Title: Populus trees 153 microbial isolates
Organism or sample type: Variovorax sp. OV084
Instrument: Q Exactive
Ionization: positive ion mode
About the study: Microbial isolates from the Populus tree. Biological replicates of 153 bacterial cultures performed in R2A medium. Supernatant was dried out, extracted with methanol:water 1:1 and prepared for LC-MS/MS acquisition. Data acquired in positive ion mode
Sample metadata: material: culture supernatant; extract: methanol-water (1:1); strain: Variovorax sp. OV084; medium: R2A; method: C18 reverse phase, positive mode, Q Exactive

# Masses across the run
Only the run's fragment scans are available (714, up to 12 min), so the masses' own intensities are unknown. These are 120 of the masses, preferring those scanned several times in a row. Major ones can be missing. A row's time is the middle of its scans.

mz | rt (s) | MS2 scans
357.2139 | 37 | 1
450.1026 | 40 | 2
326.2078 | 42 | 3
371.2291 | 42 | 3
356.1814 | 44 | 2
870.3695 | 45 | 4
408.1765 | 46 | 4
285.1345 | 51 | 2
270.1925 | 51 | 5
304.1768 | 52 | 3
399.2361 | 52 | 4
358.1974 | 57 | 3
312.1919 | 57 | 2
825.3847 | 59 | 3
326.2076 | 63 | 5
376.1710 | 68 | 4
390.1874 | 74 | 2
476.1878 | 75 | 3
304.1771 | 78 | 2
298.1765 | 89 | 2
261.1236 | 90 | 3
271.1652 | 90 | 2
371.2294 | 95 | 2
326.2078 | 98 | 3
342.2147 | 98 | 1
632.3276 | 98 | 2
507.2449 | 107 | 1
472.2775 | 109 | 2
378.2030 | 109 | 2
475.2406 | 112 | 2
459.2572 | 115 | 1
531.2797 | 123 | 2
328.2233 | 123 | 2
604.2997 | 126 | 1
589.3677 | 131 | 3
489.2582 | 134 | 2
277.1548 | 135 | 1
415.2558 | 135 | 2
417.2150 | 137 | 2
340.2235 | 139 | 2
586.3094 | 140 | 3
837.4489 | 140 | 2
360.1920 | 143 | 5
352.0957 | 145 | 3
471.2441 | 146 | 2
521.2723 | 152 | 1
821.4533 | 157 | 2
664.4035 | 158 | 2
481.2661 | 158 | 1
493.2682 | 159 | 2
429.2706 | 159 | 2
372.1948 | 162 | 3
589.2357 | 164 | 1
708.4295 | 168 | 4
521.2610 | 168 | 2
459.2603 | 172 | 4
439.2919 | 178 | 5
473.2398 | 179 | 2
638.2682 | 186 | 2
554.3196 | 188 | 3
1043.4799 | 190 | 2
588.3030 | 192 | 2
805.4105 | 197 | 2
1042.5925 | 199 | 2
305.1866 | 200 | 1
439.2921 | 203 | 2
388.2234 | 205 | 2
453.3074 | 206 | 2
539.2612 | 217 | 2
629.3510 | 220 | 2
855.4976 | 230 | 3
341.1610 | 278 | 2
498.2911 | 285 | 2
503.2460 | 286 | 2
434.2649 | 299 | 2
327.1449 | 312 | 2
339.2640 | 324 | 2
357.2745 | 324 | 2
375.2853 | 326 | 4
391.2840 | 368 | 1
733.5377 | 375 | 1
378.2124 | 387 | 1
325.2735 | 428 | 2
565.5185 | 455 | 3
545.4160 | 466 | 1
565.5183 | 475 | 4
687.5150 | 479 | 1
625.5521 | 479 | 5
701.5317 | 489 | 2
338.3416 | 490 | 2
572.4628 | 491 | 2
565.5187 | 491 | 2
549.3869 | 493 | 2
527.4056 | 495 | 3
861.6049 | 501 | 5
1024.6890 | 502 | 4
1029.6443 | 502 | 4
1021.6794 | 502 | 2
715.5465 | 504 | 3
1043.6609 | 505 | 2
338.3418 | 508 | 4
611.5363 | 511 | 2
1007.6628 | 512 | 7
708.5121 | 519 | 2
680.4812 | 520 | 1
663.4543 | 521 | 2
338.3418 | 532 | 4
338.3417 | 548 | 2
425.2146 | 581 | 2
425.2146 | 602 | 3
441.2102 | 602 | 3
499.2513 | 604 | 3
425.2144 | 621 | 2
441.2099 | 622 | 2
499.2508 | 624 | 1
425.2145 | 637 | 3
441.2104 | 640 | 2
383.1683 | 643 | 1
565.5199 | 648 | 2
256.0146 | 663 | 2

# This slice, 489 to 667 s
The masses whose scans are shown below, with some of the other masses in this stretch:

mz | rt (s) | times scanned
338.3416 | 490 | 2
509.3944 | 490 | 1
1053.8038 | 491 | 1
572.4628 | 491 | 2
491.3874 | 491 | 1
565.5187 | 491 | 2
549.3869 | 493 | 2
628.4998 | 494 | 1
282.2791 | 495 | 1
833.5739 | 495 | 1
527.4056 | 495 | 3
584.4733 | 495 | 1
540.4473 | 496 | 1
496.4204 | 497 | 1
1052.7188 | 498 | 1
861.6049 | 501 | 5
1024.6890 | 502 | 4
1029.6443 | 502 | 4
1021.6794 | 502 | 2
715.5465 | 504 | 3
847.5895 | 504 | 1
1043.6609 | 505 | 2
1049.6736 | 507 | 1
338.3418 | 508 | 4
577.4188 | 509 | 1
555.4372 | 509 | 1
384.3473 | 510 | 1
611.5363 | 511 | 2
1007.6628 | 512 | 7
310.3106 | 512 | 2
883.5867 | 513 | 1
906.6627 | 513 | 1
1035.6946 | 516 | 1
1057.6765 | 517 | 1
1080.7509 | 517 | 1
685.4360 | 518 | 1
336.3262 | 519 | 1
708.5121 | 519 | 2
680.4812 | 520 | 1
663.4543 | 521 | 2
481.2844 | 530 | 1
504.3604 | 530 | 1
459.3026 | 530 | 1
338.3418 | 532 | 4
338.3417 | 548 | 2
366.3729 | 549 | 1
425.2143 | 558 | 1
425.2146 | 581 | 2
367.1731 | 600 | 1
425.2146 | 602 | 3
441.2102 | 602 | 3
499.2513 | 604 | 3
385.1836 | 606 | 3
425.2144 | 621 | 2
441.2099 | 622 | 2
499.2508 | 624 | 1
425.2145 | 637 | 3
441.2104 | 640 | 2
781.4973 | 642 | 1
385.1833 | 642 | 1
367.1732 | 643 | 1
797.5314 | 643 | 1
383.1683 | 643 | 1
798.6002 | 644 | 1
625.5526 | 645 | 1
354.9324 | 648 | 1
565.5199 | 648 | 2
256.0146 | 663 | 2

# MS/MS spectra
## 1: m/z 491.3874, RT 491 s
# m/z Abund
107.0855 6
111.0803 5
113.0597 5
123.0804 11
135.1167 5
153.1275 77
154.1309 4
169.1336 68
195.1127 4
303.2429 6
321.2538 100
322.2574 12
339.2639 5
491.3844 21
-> Low-mass fragments fit 169.1336 C9H17N2O+, 153.1275 C10H17O+, 135.1167 C10H15+, 123.0804 C8H11O+, 107.0855 C8H11+.

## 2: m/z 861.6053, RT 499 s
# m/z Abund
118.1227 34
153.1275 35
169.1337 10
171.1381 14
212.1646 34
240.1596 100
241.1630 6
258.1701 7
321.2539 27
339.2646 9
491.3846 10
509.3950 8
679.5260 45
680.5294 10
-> Tentatively CCCCCCCC(CC(=O)NC(CO)C(=O)NC(CO)CC(C)C)OC(=O)CC(CCCCCCC)OC(=O)CC(CCCCCCC)OC1OC(C)C(O)C(O)C1O or a related isomer (C45H84N2O13, [M+H]+).
Ranked candidates for C45H84N2O13 [M+H]+:
- CCCCCCCC(CC(=O)NC(CO)C(=O)NC(CO)CC(C)C)OC(=O)CC(CCCCCCC)OC(=O)CC(CCCCCCC)OC1OC(C)C(O)C(O)C1O: 0.11
- not listed: 0.89
Assigned peaks:
- 679.5260: C39H71N2O7+
- 509.3950: C29H53N2O5+
- 491.3846: C29H51N2O4+
- 339.2646: C19H35N2O3+
- 321.2539: C19H33N2O2+
- 258.1701: C13H24NO4+
- 240.1596: C13H22NO3+
- 212.1646: C12H22NO2+
- 171.1381: C10H19O2+
- 169.1337: C9H17N2O+
- 153.1275: C10H17O+
- 118.1227: C6H16NO+

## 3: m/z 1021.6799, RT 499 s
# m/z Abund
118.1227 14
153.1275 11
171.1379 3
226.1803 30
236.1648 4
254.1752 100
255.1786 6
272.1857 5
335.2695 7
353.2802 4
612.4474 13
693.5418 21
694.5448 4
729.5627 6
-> Best ion formula, uncertain: C52H97N2O17+. A better scan would help confirm this.
Assigned peaks:
- 729.5627: C40H77N2O9+
- 693.5418: C40H73N2O7+
- 612.4474: C34H62NO8+
- 335.2695: C20H35N2O2+
- 272.1857: C14H26NO4+
- 254.1752: C14H24NO3+
- 226.1803: C13H24NO2+
- 153.1275: C10H17O+
- 118.1227: C6H16NO+

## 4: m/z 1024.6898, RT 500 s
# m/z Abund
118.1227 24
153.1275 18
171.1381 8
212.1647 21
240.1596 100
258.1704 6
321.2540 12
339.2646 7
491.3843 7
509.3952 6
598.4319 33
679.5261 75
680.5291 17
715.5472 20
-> Tentatively CCCCCCCC(CC(=O)NC(CO)C(=O)NC(CO)CC(C)C)OC(=O)CC(CCCCCCC)OC(=O)CC(CCCCCCC)OC1OC(C)C(O)C(OC2OC(C)C(O)C(O)C2O)C1O or a related isomer (C51H94N2O17, [M+NH4]+).
Ranked candidates for C51H94N2O17 [M+NH4]+:
- CCCCCCCC(CC(=O)NC(CO)C(=O)NC(CO)CC(C)C)OC(=O)CC(CCCCCCC)OC(=O)CC(CCCCCCC)OC1OC(C)C(O)C(OC2OC(C)C(O)C(O)C2O)C1O: 0.10
- not listed: 0.90
Assigned peaks:
- 715.5472: C39H75N2O9+
- 679.5261: C39H71N2O7+
- 598.4319: C33H60NO8+
- 509.3952: C29H53N2O5+
- 491.3843: C29H51N2O4+
- 339.2646: C19H35N2O3+
- 321.2540: C19H33N2O2+
- 258.1704: C13H24NO4+
- 240.1596: C13H22NO3+
- 212.1647: C12H22NO2+
- 171.1381: C10H19O2+
- 153.1275: C10H17O+
- 118.1227: C6H16NO+

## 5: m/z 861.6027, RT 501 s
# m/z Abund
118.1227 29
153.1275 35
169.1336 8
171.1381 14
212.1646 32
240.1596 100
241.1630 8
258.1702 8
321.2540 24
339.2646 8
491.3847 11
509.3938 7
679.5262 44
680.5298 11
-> Tentatively CCCCCCCC(CC(=O)NC(CO)C(=O)NC(CO)CC(C)C)OC(=O)CC(CCCCCCC)OC(=O)CC(CCCCCCC)OC1OC(C)C(O)C(O)C1O or a related isomer (C45H84N2O13, [M+H]+).
Ranked candidates for C45H84N2O13 [M+H]+:
- CCCCCCCC(CC(=O)NC(CO)C(=O)NC(CO)CC(C)C)OC(=O)CC(CCCCCCC)OC(=O)CC(CCCCCCC)OC1OC(C)C(O)C(O)C1O: 0.11
- not listed: 0.89
Assigned peaks:
- 679.5262: C39H71N2O7+
- 509.3938: C29H53N2O5+
- 491.3847: C29H51N2O4+
- 339.2646: C19H35N2O3+
- 321.2540: C19H33N2O2+
- 258.1702: C13H24NO4+
- 240.1596: C13H22NO3+
- 212.1646: C12H22NO2+
- 171.1381: C10H19O2+
- 169.1336: C9H17N2O+
- 153.1275: C10H17O+
- 118.1227: C6H16NO+

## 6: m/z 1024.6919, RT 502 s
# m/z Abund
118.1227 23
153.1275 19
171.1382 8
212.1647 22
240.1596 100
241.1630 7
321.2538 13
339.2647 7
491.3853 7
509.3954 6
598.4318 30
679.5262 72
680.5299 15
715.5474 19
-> Tentatively CCCCCCCC(CC(=O)NC(CO)C(=O)NC(CO)CC(C)C)OC(=O)CC(CCCCCCC)OC(=O)CC(CCCCCCC)OC1OC(C)C(O)C(OC2OC(C)C(O)C(O)C2O)C1O or a related isomer (C51H94N2O17, [M+NH4]+).
Ranked candidates for C51H94N2O17 [M+NH4]+:
- CCCCCCCC(CC(=O)NC(CO)C(=O)NC(CO)CC(C)C)OC(=O)CC(CCCCCCC)OC(=O)CC(CCCCCCC)OC1OC(C)C(O)C(OC2OC(C)C(O)C(O)C2O)C1O: 0.10
- not listed: 0.90
Assigned peaks:
- 715.5474: C39H75N2O9+
- 679.5262: C39H71N2O7+
- 598.4318: C33H60NO8+
- 509.3954: C29H53N2O5+
- 491.3853: C29H51N2O4+
- 339.2647: C19H35N2O3+
- 321.2538: C19H33N2O2+
- 240.1596: C13H22NO3+
- 212.1647: C12H22NO2+
- 171.1382: C10H19O2+
- 153.1275: C10H17O+
- 118.1227: C6H16NO+

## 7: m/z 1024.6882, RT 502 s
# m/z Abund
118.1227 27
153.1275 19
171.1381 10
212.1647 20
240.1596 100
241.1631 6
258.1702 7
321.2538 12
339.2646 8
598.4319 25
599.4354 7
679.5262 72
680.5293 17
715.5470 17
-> Tentatively CCCCCCCC(CC(=O)NC(CO)C(=O)NC(CO)CC(C)C)OC(=O)CC(CCCCCCC)OC(=O)CC(CCCCCCC)OC1OC(C)C(O)C(OC2OC(C)C(O)C(O)C2O)C1O or a related isomer (C51H94N2O17, [M+NH4]+).
Ranked candidates for C51H94N2O17 [M+NH4]+:
- CCCCCCCC(CC(=O)NC(CO)C(=O)NC(CO)CC(C)C)OC(=O)CC(CCCCCCC)OC(=O)CC(CCCCCCC)OC1OC(C)C(O)C(OC2OC(C)C(O)C(O)C2O)C1O: 0.10
- not listed: 0.90
Assigned peaks:
- 715.5470: C39H75N2O9+
- 679.5262: C39H71N2O7+
- 598.4319: C33H60NO8+
- 339.2646: C19H35N2O3+
- 321.2538: C19H33N2O2+
- 258.1702: C13H24NO4+
- 240.1596: C13H22NO3+
- 212.1647: C12H22NO2+
- 171.1381: C10H19O2+
- 153.1275: C10H17O+
- 118.1227: C6H16NO+

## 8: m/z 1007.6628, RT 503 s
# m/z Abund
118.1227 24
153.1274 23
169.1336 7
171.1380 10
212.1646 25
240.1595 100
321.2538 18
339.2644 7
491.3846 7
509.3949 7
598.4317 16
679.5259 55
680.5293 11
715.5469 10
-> Tentatively CCCCCCCC(CC(=O)NC(CO)C(=O)NC(CO)CC(C)C)OC(=O)CC(CCCCCCC)OC(=O)CC(CCCCCCC)OC1OC(C)C(O)C(OC2OC(C)C(O)C(O)C2O)C1O or a related isomer (C51H94N2O17, [M+H]+).
Ranked candidates for C51H94N2O17 [M+H]+:
- CCCCCCCC(CC(=O)NC(CO)C(=O)NC(CO)CC(C)C)OC(=O)CC(CCCCCCC)OC(=O)CC(CCCCCCC)OC1OC(C)C(O)C(OC2OC(C)C(O)C(O)C2O)C1O: 0.19
- not listed: 0.81
Assigned peaks:
- 715.5469: C39H75N2O9+
- 679.5259: C39H71N2O7+
- 598.4317: C33H60NO8+
- 509.3949: C29H53N2O5+
- 491.3846: C29H51N2O4+
- 339.2644: C19H35N2O3+
- 321.2538: C19H33N2O2+
- 240.1595: C13H22NO3+
- 212.1646: C12H22NO2+
- 171.1380: C10H19O2+
- 169.1336: C9H17N2O+
- 153.1274: C10H17O+
- 118.1227: C6H16NO+

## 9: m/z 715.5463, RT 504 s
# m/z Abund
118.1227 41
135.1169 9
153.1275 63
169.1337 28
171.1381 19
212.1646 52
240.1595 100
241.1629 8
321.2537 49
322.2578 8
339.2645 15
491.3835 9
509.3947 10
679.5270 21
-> C39H75N2O9+; most likely C39H74N2O9 as [M+H]+. No structure assigned.
Assigned peaks:
- 679.5270: C39H71N2O7+
- 509.3947: C29H53N2O5+
- 339.2645: C19H35N2O3+
- 321.2537: C19H33N2O2+
- 240.1595: C13H22NO3+
- 212.1646: C12H22NO2+
- 171.1381: C10H19O2+
- 169.1337: C9H17N2O+
- 153.1275: C10H17O+
- 135.1169: C10H15+
- 118.1227: C6H16NO+

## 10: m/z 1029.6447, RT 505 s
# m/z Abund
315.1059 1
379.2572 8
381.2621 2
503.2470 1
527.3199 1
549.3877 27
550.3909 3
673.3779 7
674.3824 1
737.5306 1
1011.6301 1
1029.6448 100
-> Elutes with scan 4, and the two masses fit one molecule, C51H94N2O17, as [M+NH4]+ there and [M+Na]+ here. So this ion is probably C51H94N2NaO17+.

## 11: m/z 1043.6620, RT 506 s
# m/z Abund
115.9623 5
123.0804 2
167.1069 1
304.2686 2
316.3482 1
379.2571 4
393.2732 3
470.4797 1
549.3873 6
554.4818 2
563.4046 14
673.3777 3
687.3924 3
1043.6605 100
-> Best ion formula, uncertain: C52H96N2NaO17+. Another ion of the same compound would help confirm this.

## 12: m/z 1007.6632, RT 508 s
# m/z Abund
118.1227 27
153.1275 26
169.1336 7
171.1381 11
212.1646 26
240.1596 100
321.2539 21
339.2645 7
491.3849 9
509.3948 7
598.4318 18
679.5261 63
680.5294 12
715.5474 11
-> Tentatively CCCCCCCC(CC(=O)NC(CO)C(=O)NC(CO)CC(C)C)OC(=O)CC(CCCCCCC)OC(=O)CC(CCCCCCC)OC1OC(C)C(O)C(OC2OC(C)C(O)C(O)C2O)C1O or a related isomer (C51H94N2O17, [M+H]+). Class: Fatty Acyls.
Ranked candidates for C51H94N2O17 [M+H]+:
- CCCCCCCC(CC(=O)NC(CO)C(=O)NC(CO)CC(C)C)OC(=O)CC(CCCCCCC)OC(=O)CC(CCCCCCC)OC1OC(C)C(O)C(OC2OC(C)C(O)C(O)C2O)C1O: 0.19
- not listed: 0.81
Assigned peaks:
- 715.5474: C39H75N2O9+
- 679.5261: C39H71N2O7+
- 598.4318: C33H60NO8+
- 509.3948: C29H53N2O5+
- 491.3849: C29H51N2O4+
- 339.2645: C19H35N2O3+
- 321.2539: C19H33N2O2+
- 240.1596: C13H22NO3+
- 212.1646: C12H22NO2+
- 171.1381: C10H19O2+
- 169.1336: C9H17N2O+
- 153.1275: C10H17O+
- 118.1227: C6H16NO+

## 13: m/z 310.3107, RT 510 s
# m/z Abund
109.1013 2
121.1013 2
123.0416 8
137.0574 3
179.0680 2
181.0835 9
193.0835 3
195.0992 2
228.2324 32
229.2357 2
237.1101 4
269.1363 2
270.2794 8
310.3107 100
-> Best ion formula, uncertain: C20H40NO+.
Assigned peaks:
- 310.3107: C20H40NO+ precursor
- 270.2794: C17H36NO+
- 228.2324: C14H30NO+
- 121.1013: C9H13+
- 109.1013: C8H13+

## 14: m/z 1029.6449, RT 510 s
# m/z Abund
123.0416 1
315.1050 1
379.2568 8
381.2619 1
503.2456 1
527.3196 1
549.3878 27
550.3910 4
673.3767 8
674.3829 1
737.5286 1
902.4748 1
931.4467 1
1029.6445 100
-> Elutes with scan 4, and the two masses fit one molecule, C51H94N2O17, as [M+NH4]+ there and [M+Na]+ here. So this ion is probably C51H94N2NaO17+.

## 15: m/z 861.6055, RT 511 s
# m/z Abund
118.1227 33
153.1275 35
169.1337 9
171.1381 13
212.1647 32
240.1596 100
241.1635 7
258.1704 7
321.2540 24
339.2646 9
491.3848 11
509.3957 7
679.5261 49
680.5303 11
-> Tentatively CCCCCCCC(CC(=O)NC(CO)C(=O)NC(CO)CC(C)C)OC(=O)CC(CCCCCCC)OC(=O)CC(CCCCCCC)OC1OC(C)C(O)C(O)C1O or a related isomer (C45H84N2O13, [M+H]+).
Ranked candidates for C45H84N2O13 [M+H]+:
- CCCCCCCC(CC(=O)NC(CO)C(=O)NC(CO)CC(C)C)OC(=O)CC(CCCCCCC)OC(=O)CC(CCCCCCC)OC1OC(C)C(O)C(O)C1O: 0.11
- not listed: 0.89
Assigned peaks:
- 679.5261: C39H71N2O7+
- 509.3957: C29H53N2O5+
- 491.3848: C29H51N2O4+
- 339.2646: C19H35N2O3+
- 321.2540: C19H33N2O2+
- 258.1704: C13H24NO4+
- 240.1596: C13H22NO3+
- 212.1647: C12H22NO2+
- 171.1381: C10H19O2+
- 169.1337: C9H17N2O+
- 153.1275: C10H17O+
- 118.1227: C6H16NO+

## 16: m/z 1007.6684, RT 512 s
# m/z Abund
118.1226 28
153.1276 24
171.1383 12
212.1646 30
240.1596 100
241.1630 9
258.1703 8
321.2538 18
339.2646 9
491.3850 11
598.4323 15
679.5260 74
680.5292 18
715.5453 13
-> Tentatively CCCCCCCC(CC(=O)NC(CO)C(=O)NC(CO)CC(C)C)OC(=O)CC(CCCCCCC)OC(=O)CC(CCCCCCC)OC1OC(C)C(O)C(OC2OC(C)C(O)C(O)C2O)C1O or a related isomer (C51H94N2O17, [M+H]+).
Ranked candidates for C51H94N2O17 [M+H]+:
- CCCCCCCC(CC(=O)NC(CO)C(=O)NC(CO)CC(C)C)OC(=O)CC(CCCCCCC)OC(=O)CC(CCCCCCC)OC1OC(C)C(O)C(OC2OC(C)C(O)C(O)C2O)C1O: 0.19
- not listed: 0.81
Assigned peaks:
- 715.5453: C39H75N2O9+
- 679.5260: C39H71N2O7+
- 598.4323: C33H60NO8+
- 491.3850: C29H51N2O4+
- 339.2646: C19H35N2O3+
- 321.2538: C19H33N2O2+
- 258.1703: C13H24NO4+
- 240.1596: C13H22NO3+
- 212.1646: C12H22NO2+
- 171.1383: C10H19O2+
- 153.1276: C10H17O+
- 118.1226: C6H16NO+

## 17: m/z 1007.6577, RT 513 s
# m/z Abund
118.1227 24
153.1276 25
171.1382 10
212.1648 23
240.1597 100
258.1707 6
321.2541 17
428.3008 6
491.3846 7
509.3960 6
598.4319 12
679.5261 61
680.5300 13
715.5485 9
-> Tentatively CCCCCCCC(CC(=O)NC(CO)C(=O)NC(CO)CC(C)C)OC(=O)CC(CCCCCCC)OC(=O)CC(CCCCCCC)OC1OC(C)C(O)C(OC2OC(C)C(O)C(O)C2O)C1O or a related isomer (C51H94N2O17, [M+H]+).
Ranked candidates for C51H94N2O17 [M+H]+:
- CCCCCCCC(CC(=O)NC(CO)C(=O)NC(CO)CC(C)C)OC(=O)CC(CCCCCCC)OC(=O)CC(CCCCCCC)OC1OC(C)C(O)C(OC2OC(C)C(O)C(O)C2O)C1O: 0.19
- not listed: 0.81
Assigned peaks:
- 715.5485: C39H75N2O9+
- 679.5261: C39H71N2O7+
- 598.4319: C33H60NO8+
- 509.3960: C29H53N2O5+
- 491.3846: C29H51N2O4+
- 428.3008: C23H42NO6+
- 321.2541: C19H33N2O2+
- 258.1707: C13H24NO4+
- 240.1597: C13H22NO3+
- 212.1648: C12H22NO2+
- 171.1382: C10H19O2+
- 153.1276: C10H17O+
- 118.1227: C6H16NO+

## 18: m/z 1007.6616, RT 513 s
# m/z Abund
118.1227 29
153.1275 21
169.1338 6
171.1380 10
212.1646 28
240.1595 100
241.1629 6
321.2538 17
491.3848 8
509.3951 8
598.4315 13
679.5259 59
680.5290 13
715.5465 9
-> Tentatively CCCCCCCC(CC(=O)NC(CO)C(=O)NC(CO)CC(C)C)OC(=O)CC(CCCCCCC)OC(=O)CC(CCCCCCC)OC1OC(C)C(O)C(OC2OC(C)C(O)C(O)C2O)C1O or a related isomer (C51H94N2O17, [M+H]+).
Ranked candidates for C51H94N2O17 [M+H]+:
- CCCCCCCC(CC(=O)NC(CO)C(=O)NC(CO)CC(C)C)OC(=O)CC(CCCCCCC)OC(=O)CC(CCCCCCC)OC1OC(C)C(O)C(OC2OC(C)C(O)C(O)C2O)C1O: 0.19
- not listed: 0.81
Assigned peaks:
- 715.5465: C39H75N2O9+
- 679.5259: C39H71N2O7+
- 598.4315: C33H60NO8+
- 509.3951: C29H53N2O5+
- 491.3848: C29H51N2O4+
- 321.2538: C19H33N2O2+
- 240.1595: C13H22NO3+
- 212.1646: C12H22NO2+
- 171.1380: C10H19O2+
- 169.1338: C9H17N2O+
- 153.1275: C10H17O+
- 118.1227: C6H16NO+

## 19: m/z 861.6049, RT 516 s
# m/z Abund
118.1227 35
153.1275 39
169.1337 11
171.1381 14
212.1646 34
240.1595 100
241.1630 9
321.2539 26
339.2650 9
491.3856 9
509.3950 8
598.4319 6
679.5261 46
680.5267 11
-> Tentatively CCCCCCCC(CC(=O)NC(CO)C(=O)NC(CO)CC(C)C)OC(=O)CC(CCCCCCC)OC(=O)CC(CCCCCCC)OC1OC(C)C(O)C(O)C1O or a related isomer (C45H84N2O13, [M+H]+).
Ranked candidates for C45H84N2O13 [M+H]+:
- CCCCCCCC(CC(=O)NC(CO)C(=O)NC(CO)CC(C)C)OC(=O)CC(CCCCCCC)OC(=O)CC(CCCCCCC)OC1OC(C)C(O)C(O)C1O: 0.11
- not listed: 0.89
Assigned peaks:
- 679.5261: C39H71N2O7+
- 598.4319: C33H60NO8+
- 509.3950: C29H53N2O5+
- 491.3856: C29H51N2O4+
- 339.2650: C19H35N2O3+
- 321.2539: C19H33N2O2+
- 240.1595: C13H22NO3+
- 212.1646: C12H22NO2+
- 171.1381: C10H19O2+
- 169.1337: C9H17N2O+
- 153.1275: C10H17O+
- 118.1227: C6H16NO+

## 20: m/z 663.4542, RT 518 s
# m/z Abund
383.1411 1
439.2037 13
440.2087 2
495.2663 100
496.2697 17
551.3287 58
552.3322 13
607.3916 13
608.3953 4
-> Likely Tris(2,4-di-tert-butylphenyl)phosphate, CC(C)(C)c1ccc(OP(=O)(Oc2ccc(C(C)(C)C)cc2C(C)(C)C)Oc2ccc(C(C)(C)C)cc2C(C)(C)C)c(C(C)(C)C)c1 (C42H63O4P, [M+H]+). Class: Organic phosphoric acids and derivatives.
Ranked candidates for C42H63O4P [M+H]+:
- Tris(2,4-di-tert-butylphenyl)phosphate, CC(C)(C)c1ccc(OP(=O)(Oc2ccc(C(C)(C)C)cc2C(C)(C)C)Oc2ccc(C(C)(C)C)cc2C(C)(C)C)c(C(C)(C)C)c1: 0.84
- not listed: 0.16
Assigned peaks:
- 607.3916: C38H56O4P+
- 551.3287: C34H48O4P+
- 495.2663: C30H40O4P+
- 439.2037: C26H32O4P+

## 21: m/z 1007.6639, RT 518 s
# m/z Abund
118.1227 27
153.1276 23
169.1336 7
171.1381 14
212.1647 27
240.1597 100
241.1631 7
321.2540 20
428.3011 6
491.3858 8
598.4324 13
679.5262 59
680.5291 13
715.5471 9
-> Tentatively CCCCCCCC(CC(=O)NC(CO)C(=O)NC(CO)CC(C)C)OC(=O)CC(CCCCCCC)OC(=O)CC(CCCCCCC)OC1OC(C)C(O)C(OC2OC(C)C(O)C(O)C2O)C1O or a related isomer (C51H94N2O17, [M+H]+).
Ranked candidates for C51H94N2O17 [M+H]+:
- CCCCCCCC(CC(=O)NC(CO)C(=O)NC(CO)CC(C)C)OC(=O)CC(CCCCCCC)OC(=O)CC(CCCCCCC)OC1OC(C)C(O)C(OC2OC(C)C(O)C(O)C2O)C1O: 0.19
- not listed: 0.81
Assigned peaks:
- 715.5471: C39H75N2O9+
- 679.5262: C39H71N2O7+
- 598.4324: C33H60NO8+
- 491.3858: C29H51N2O4+
- 428.3011: C23H42NO6+
- 321.2540: C19H33N2O2+
- 240.1597: C13H22NO3+
- 212.1647: C12H22NO2+
- 171.1381: C10H19O2+
- 169.1336: C9H17N2O+
- 153.1276: C10H17O+
- 118.1227: C6H16NO+

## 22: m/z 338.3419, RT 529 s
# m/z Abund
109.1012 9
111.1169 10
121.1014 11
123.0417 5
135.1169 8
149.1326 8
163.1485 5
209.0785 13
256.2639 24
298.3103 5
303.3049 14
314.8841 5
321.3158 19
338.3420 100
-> C22H44NO+; most likely C22H43NO as [M+H]+. No structure assigned.
Assigned peaks:
- 338.3420: C22H44NO+ precursor
- 321.3158: C22H41O+
- 303.3049: C22H39+
- 298.3103: C19H40NO+
- 256.2639: C16H34NO+
- 163.1485: C12H19+
- 149.1326: C11H17+
- 135.1169: C10H15+
- 121.1014: C9H13+
- 111.1169: C8H15+
- 109.1012: C8H13+

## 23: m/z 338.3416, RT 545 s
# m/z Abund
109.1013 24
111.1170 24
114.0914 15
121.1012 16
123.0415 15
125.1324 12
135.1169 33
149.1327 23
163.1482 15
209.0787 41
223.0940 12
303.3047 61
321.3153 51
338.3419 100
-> A weak lead: FA 22:1 amide, C22H43NO, [M+H]+.
Assigned peaks:
- 338.3419: C22H44NO+ precursor
- 321.3153: C22H41O+
- 303.3047: C22H39+
- 163.1482: C12H19+
- 149.1327: C11H17+
- 135.1169: C10H15+
- 125.1324: C9H17+
- 121.1012: C9H13+
- 114.0914: C6H12NO+
- 111.1170: C8H15+
- 109.1013: C8H13+

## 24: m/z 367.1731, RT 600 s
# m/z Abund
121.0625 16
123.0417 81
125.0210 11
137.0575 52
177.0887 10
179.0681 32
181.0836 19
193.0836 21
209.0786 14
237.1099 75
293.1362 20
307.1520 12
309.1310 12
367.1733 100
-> C17H28NaO7+; most likely C17H28O7 as [M+Na]+. No structure assigned.
Assigned peaks:
- 367.1733: C17H28NaO7+ precursor
- 309.1310: C14H22NaO6+
- 307.1520: C15H24NaO5+
- 293.1362: C14H22NaO5+
- 237.1099: C11H18NaO4+
- 209.0786: C9H14NaO4+
- 193.0836: C9H14NaO3+
- 181.0836: C8H14NaO3+
- 179.0681: C8H12NaO3+
- 177.0887: C9H14NaO2+
- 137.0575: C6H10NaO2+
- 125.0210: C4H6NaO3+
- 123.0417: C5H8NaO2+
- 121.0625: C6H10NaO+

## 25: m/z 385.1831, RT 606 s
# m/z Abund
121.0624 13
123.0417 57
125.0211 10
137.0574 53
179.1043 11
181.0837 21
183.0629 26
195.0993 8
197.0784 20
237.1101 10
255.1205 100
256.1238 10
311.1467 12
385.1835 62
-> Best ion formula, uncertain: C17H30NaO8+.
Assigned peaks:
- 385.1835: C17H30NaO8+ precursor
- 311.1467: C14H24NaO6+
- 255.1205: C11H20NaO5+
- 237.1101: C11H18NaO4+
- 197.0784: C8H14NaO4+
- 195.0993: C9H16NaO3+
- 183.0629: C7H12NaO4+
- 181.0837: C8H14NaO3+
- 179.1043: C9H16NaO2+
- 137.0574: C6H10NaO2+
- 125.0211: C4H6NaO3+
- 123.0417: C5H8NaO2+
- 121.0624: C6H10NaO+

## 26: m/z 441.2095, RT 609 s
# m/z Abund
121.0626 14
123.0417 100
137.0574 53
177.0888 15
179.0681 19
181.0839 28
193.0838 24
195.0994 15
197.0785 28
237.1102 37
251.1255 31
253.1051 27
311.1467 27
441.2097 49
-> C20H34NaO9+; most likely C20H34O9 as [M+Na]+. No structure assigned.
Assigned peaks:
- 441.2097: C20H34NaO9+ precursor
- 311.1467: C14H24NaO6+
- 253.1051: C11H18NaO5+
- 251.1255: C12H20NaO4+
- 237.1102: C11H18NaO4+
- 197.0785: C8H14NaO4+
- 195.0994: C9H16NaO3+
- 193.0838: C9H14NaO3+
- 181.0839: C8H14NaO3+
- 179.0681: C8H12NaO3+
- 177.0888: C9H14NaO2+
- 137.0574: C6H10NaO2+
- 123.0417: C5H8NaO2+
- 121.0626: C6H10NaO+

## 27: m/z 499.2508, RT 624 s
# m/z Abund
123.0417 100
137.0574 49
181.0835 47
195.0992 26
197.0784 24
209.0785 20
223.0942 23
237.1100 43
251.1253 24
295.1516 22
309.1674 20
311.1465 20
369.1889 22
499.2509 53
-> Tentative formulas, best first: C23H40NaO10+ 0.25.

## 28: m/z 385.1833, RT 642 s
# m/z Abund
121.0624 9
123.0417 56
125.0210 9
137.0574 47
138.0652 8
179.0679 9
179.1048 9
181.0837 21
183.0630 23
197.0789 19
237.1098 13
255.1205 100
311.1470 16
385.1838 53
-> Best ion formula, uncertain: C17H30NaO8+.
Assigned peaks:
- 385.1838: C17H30NaO8+ precursor
- 311.1470: C14H24NaO6+
- 255.1205: C11H20NaO5+
- 237.1098: C11H18NaO4+
- 197.0789: C8H14NaO4+
- 183.0630: C7H12NaO4+
- 181.0837: C8H14NaO3+
- 179.1048: C9H16NaO2+
- 179.0679: C8H12NaO3+
- 137.0574: C6H10NaO2+
- 125.0210: C4H6NaO3+
- 123.0417: C5H8NaO2+
- 121.0624: C6H10NaO+

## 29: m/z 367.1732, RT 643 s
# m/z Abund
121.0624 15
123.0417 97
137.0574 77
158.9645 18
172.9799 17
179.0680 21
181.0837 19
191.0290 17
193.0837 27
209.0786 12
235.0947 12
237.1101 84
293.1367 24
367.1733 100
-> C17H28NaO7+; most likely C17H28O7 as [M+Na]+. No structure assigned.
Assigned peaks:
- 367.1733: C17H28NaO7+ precursor
- 293.1367: C14H22NaO5+
- 237.1101: C11H18NaO4+
- 235.0947: C11H16NaO4+
- 209.0786: C9H14NaO4+
- 193.0837: C9H14NaO3+
- 181.0837: C8H14NaO3+
- 179.0680: C8H12NaO3+
- 137.0574: C6H10NaO2+
- 123.0417: C5H8NaO2+
- 121.0624: C6H10NaO+

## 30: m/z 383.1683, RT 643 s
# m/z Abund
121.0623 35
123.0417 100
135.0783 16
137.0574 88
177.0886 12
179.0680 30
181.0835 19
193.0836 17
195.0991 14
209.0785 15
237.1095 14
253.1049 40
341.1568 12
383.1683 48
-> C17H28NaO8+; most likely C17H28O8 as [M+Na]+. No structure assigned.
Assigned peaks:
- 383.1683: C17H28NaO8+ precursor
- 341.1568: C15H26NaO7+
- 253.1049: C11H18NaO5+
- 237.1095: C11H18NaO4+
- 209.0785: C9H14NaO4+
- 195.0991: C9H16NaO3+
- 193.0836: C9H14NaO3+
- 181.0835: C8H14NaO3+
- 179.0680: C8H12NaO3+
- 177.0886: C9H14NaO2+
- 137.0574: C6H10NaO2+
- 135.0783: C7H12NaO+
- 123.0417: C5H8NaO2+
- 121.0623: C6H10NaO+

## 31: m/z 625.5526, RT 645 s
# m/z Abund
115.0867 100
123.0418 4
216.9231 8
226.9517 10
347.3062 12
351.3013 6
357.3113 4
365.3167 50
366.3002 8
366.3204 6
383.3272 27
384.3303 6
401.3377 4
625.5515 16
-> C37H73N2O5+; most likely C37H72N2O5 as [M+H]+. No structure assigned.
Ranked candidates for C37H72N2O5 [M+H]+:
- Ornithine-containing lipid, CC(C)CCCCCCCCCCCC(=O)OC(CCCCCCCCCCCC(C)C)CC(=O)NC(CCCN)C(=O)O: 0.13
- not listed: 0.87
Assigned peaks:
- 625.5515: C37H73N2O5+ precursor
- 401.3377: C22H45N2O4+
- 383.3272: C22H43N2O3+
- 366.3002: C22H40NO3+
- 365.3167: C22H41N2O2+
- 357.3113: C20H41N2O3+
- 351.3013: C21H39N2O2+
- 115.0867: C5H11N2O+

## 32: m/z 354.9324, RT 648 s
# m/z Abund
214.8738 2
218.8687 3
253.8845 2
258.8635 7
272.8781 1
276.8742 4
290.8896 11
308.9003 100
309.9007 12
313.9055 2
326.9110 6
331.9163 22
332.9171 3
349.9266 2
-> Likely inorganic or metal-containing ion.

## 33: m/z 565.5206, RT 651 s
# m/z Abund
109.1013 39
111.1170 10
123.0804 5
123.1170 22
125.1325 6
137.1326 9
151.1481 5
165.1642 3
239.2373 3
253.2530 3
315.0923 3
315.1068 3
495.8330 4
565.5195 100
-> Tentative formulas, best first: C36H69O4+ 0.54. Under C36H69O4+: peaks explained: 253.2530 C17H33O+, 239.2373 C16H31O+, 165.1642 C12H21+, 151.1481 C11H19+, 137.1326 C10H17+, 125.1325 C9H17+, 123.1170 C9H15+, 123.0804 C8H11O+, 111.1170 C8H15+, 109.1013 C8H13+.

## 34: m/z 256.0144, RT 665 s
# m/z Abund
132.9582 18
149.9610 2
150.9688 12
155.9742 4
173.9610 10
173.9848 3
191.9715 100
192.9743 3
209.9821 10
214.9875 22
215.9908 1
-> Likely inorganic or metal-containing ion.

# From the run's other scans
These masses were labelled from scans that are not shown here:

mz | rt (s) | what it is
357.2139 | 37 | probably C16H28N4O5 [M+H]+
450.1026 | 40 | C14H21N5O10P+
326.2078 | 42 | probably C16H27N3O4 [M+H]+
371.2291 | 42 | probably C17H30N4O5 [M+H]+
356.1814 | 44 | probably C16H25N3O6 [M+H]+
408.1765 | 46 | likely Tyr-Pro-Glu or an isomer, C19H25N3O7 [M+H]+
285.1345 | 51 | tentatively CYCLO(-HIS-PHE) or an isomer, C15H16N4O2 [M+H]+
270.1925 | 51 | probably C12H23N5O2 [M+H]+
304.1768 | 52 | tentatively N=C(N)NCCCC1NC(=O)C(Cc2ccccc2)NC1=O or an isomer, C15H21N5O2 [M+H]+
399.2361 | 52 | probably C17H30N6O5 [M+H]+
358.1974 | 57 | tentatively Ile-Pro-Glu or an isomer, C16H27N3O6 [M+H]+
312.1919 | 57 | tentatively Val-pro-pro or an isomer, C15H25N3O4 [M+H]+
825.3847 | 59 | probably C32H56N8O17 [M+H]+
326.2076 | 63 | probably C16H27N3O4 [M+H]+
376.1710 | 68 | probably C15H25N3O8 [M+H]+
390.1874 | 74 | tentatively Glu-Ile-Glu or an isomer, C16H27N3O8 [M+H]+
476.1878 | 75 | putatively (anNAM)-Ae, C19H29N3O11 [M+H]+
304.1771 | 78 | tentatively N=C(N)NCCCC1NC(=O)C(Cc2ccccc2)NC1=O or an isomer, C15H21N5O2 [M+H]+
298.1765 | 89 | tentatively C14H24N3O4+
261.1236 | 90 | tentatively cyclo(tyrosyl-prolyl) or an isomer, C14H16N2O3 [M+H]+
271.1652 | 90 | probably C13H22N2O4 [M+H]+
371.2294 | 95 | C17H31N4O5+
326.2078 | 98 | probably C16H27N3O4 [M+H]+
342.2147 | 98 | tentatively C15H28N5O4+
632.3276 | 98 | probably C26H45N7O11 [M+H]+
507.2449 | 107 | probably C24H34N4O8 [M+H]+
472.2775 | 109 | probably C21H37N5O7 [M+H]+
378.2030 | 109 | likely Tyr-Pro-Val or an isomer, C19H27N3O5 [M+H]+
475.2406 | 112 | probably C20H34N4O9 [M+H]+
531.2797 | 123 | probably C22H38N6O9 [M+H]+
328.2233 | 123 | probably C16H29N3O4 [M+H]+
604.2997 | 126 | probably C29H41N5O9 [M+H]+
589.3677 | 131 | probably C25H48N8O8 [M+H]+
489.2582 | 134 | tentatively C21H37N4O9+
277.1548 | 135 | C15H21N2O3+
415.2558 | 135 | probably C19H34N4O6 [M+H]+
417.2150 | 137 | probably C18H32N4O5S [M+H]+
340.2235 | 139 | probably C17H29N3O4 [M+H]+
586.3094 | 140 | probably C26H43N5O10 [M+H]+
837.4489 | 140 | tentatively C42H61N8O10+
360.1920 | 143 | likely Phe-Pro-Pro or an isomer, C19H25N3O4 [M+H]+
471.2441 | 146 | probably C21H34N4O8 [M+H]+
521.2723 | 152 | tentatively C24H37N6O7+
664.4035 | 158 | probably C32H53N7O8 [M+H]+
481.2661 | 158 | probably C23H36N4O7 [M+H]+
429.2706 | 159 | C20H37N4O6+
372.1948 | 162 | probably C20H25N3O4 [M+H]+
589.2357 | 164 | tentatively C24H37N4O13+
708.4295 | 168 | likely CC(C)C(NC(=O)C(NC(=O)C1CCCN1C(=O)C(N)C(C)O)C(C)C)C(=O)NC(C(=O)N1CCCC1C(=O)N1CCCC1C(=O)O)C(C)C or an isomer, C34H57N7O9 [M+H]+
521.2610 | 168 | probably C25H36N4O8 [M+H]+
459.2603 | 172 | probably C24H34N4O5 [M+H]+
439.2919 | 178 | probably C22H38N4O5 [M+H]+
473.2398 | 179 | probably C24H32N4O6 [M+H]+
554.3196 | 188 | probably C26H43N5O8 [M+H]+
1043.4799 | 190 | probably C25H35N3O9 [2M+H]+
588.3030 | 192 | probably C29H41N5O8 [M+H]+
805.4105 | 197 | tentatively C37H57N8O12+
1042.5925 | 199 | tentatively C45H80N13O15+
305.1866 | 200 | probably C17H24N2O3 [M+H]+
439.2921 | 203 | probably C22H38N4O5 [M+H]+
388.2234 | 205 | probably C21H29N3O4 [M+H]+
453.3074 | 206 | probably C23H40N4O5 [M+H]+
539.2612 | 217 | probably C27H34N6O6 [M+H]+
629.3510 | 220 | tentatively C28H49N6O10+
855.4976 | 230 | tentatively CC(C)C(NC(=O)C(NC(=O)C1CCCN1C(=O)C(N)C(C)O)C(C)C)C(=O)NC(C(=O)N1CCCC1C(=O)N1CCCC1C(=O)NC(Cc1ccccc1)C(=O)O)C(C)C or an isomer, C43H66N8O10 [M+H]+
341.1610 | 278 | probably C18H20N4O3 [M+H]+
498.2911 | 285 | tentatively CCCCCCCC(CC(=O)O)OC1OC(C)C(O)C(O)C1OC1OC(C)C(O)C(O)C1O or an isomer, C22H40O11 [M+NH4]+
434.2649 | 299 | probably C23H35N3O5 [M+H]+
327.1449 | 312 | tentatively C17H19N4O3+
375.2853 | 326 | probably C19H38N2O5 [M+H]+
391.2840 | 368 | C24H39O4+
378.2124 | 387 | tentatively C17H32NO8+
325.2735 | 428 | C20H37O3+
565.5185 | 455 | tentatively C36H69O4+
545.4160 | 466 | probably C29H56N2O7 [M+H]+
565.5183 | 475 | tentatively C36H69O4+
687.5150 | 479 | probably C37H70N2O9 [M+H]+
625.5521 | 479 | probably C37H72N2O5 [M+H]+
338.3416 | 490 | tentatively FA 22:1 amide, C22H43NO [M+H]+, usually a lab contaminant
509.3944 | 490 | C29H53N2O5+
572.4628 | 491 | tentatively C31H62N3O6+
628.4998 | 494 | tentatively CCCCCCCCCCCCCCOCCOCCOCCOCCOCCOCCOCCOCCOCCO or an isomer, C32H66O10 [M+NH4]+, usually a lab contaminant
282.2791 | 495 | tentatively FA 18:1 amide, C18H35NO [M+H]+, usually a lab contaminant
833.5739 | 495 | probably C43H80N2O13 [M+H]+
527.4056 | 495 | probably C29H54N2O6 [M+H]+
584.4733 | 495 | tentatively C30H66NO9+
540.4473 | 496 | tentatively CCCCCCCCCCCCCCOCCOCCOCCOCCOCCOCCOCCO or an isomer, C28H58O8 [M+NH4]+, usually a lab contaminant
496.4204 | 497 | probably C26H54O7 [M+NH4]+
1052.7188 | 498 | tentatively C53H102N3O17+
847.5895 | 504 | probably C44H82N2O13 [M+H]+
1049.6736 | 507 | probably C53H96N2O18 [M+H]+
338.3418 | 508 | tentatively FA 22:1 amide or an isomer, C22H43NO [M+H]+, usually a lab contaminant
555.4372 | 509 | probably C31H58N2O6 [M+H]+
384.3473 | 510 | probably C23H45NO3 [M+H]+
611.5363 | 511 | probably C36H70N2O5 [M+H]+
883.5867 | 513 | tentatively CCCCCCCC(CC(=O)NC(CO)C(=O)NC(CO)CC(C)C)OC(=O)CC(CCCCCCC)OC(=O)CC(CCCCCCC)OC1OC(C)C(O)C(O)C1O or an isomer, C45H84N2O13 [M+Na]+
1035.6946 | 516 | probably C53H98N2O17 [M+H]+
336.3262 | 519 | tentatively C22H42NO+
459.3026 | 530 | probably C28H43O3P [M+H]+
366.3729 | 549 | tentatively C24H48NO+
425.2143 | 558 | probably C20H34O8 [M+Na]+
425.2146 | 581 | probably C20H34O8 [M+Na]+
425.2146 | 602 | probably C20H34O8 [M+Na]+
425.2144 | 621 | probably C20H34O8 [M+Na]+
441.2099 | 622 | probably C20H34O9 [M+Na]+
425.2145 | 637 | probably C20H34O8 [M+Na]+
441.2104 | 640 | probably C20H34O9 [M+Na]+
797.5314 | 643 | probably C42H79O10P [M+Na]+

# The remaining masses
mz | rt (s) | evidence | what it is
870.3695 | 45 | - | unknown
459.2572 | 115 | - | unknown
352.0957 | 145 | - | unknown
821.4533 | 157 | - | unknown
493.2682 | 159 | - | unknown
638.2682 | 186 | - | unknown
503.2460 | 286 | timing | probably [M+Na]+ of the molecule that gives 498.2911 (C22H40O11)
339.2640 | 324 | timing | probably [M+H-2H2O]+ of the molecule that gives 375.2853 (C19H38N2O5)
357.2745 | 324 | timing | probably [M+H-H2O]+ of the molecule that gives 375.2853 (C19H38N2O5)
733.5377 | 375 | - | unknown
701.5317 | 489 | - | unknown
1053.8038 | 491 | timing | probably [2M+H]+ of the molecule that gives 527.4056 (C29H54N2O6)
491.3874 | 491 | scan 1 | unknown
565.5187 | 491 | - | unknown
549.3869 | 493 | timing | probably [M+Na]+ of the molecule that gives 527.4056 (C29H54N2O6)
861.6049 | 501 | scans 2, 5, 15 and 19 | tentatively CCCCCCCC(CC(=O)NC(CO)C(=O)NC(CO)CC(C)C)OC(=O)CC(CCCCCCC)OC(=O)CC(CCCCCCC)OC1OC(C)C(O)C(O)C1O or an isomer, C45H84N2O13 [M+H]+
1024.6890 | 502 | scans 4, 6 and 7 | tentatively CCCCCCCC(CC(=O)NC(CO)C(=O)NC(CO)CC(C)C)OC(=O)CC(CCCCCCC)OC(=O)CC(CCCCCCC)OC1OC(C)C(O)C(OC2OC(C)C(O)C(O)C2O)C1O or an isomer, C51H94N2O17 [M+NH4]+
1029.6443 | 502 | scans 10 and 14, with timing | probably [M+Na]+ of the molecule that gives 1024.6890 (C51H94N2O17)
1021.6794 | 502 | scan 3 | tentatively C52H97N2O17+
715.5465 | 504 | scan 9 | probably C39H74N2O9 [M+H]+
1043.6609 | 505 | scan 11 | tentatively C52H96N2NaO17+
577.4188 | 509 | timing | probably [M+Na]+ of the molecule that gives 555.4372 (C31H58N2O6)
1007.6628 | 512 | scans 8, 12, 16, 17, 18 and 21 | tentatively CCCCCCCC(CC(=O)NC(CO)C(=O)NC(CO)CC(C)C)OC(=O)CC(CCCCCCC)OC(=O)CC(CCCCCCC)OC1OC(C)C(O)C(OC2OC(C)C(O)C(O)C2O)C1O or an isomer, C51H94N2O17 [M+H]+
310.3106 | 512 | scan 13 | tentatively C20H40NO+
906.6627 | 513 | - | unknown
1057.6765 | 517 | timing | probably [M+Na]+ of the molecule that gives 1035.6946 (C53H98N2O17)
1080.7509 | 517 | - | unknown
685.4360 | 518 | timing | probably [M+Na]+ of the molecule that gives 663.4543 (likely Tris(2,4-di-tert-butylphenyl)phosphate), usually a lab contaminant
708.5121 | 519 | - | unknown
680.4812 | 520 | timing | probably [M+NH4]+ of the molecule that gives 663.4543 (likely Tris(2,4-di-tert-butylphenyl)phosphate), usually a lab contaminant
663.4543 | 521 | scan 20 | likely Tris(2,4-di-tert-butylphenyl)phosphate, C42H63O4P [M+H]+, usually a lab contaminant
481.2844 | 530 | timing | probably [M+Na]+ of the molecule that gives 459.3026 (C28H43O3P)
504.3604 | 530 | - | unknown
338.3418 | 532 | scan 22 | probably C22H43NO [M+H]+
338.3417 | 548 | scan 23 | tentatively FA 22:1 amide, C22H43NO [M+H]+, usually a lab contaminant
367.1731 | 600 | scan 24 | probably C17H28O7 [M+Na]+
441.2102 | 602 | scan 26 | probably C20H34O9 [M+Na]+
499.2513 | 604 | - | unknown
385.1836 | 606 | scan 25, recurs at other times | tentatively C17H30NaO8+ (perhaps background, or a peak's tail)
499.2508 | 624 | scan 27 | unknown
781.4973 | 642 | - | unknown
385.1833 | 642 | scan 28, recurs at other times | tentatively C17H30NaO8+ (perhaps background, or a peak's tail)
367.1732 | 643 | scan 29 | probably C17H28O7 [M+Na]+
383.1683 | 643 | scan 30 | probably C17H28O8 [M+Na]+
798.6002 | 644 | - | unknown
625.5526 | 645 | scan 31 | probably C37H72N2O5 [M+H]+
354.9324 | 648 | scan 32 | probably an inorganic or metal-containing ion
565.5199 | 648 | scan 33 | unknown
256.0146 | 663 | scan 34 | probably an inorganic or metal-containing ion

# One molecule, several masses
- At 285 s, 2 masses probably come from one molecule, tentatively CCCCCCCC(CC(=O)O)OC1OC(C)C(O)C(O)C1OC1OC(C)C(O)C(O)C1O or an isomer (C22H40O11): 498.2911 [M+NH4]+ and 503.2460 [M+Na]+.
- At 326 s, 3 masses probably come from one molecule, C19H38N2O5: 375.2853 [M+H]+, 357.2745 [M+H-H2O]+ and 339.2640 [M+H-2H2O]+.
- At 495 s, 3 masses probably come from one molecule, C29H54N2O6: 527.4056 [M+H]+, 549.3869 [M+Na]+ and 1053.8038 [2M+H]+.
- At 502 s, 2 masses probably come from one molecule, tentatively CCCCCCCC(CC(=O)NC(CO)C(=O)NC(CO)CC(C)C)OC(=O)CC(CCCCCCC)OC(=O)CC(CCCCCCC)OC1OC(C)C(O)C(OC2OC(C)C(O)C(O)C2O)C1O or an isomer (C51H94N2O17): 1024.6890 [M+NH4]+ and 1029.6443 [M+Na]+.
- At 509 s, 2 masses probably come from one molecule, C31H58N2O6: 555.4372 [M+H]+ and 577.4188 [M+Na]+.
- At 516 s, 2 masses probably come from one molecule, C53H98N2O17: 1035.6946 [M+H]+ and 1057.6765 [M+Na]+.
- At 521 s, 3 masses probably come from one molecule, likely Tris(2,4-di-tert-butylphenyl)phosphate (C42H63O4P), usually a lab contaminant: 663.4543 [M+H]+, 685.4360 [M+Na]+ and 680.4812 [M+NH4]+.
- At 530 s, 2 masses probably come from one molecule, C28H43O3P: 459.3026 [M+H]+ and 481.2844 [M+Na]+.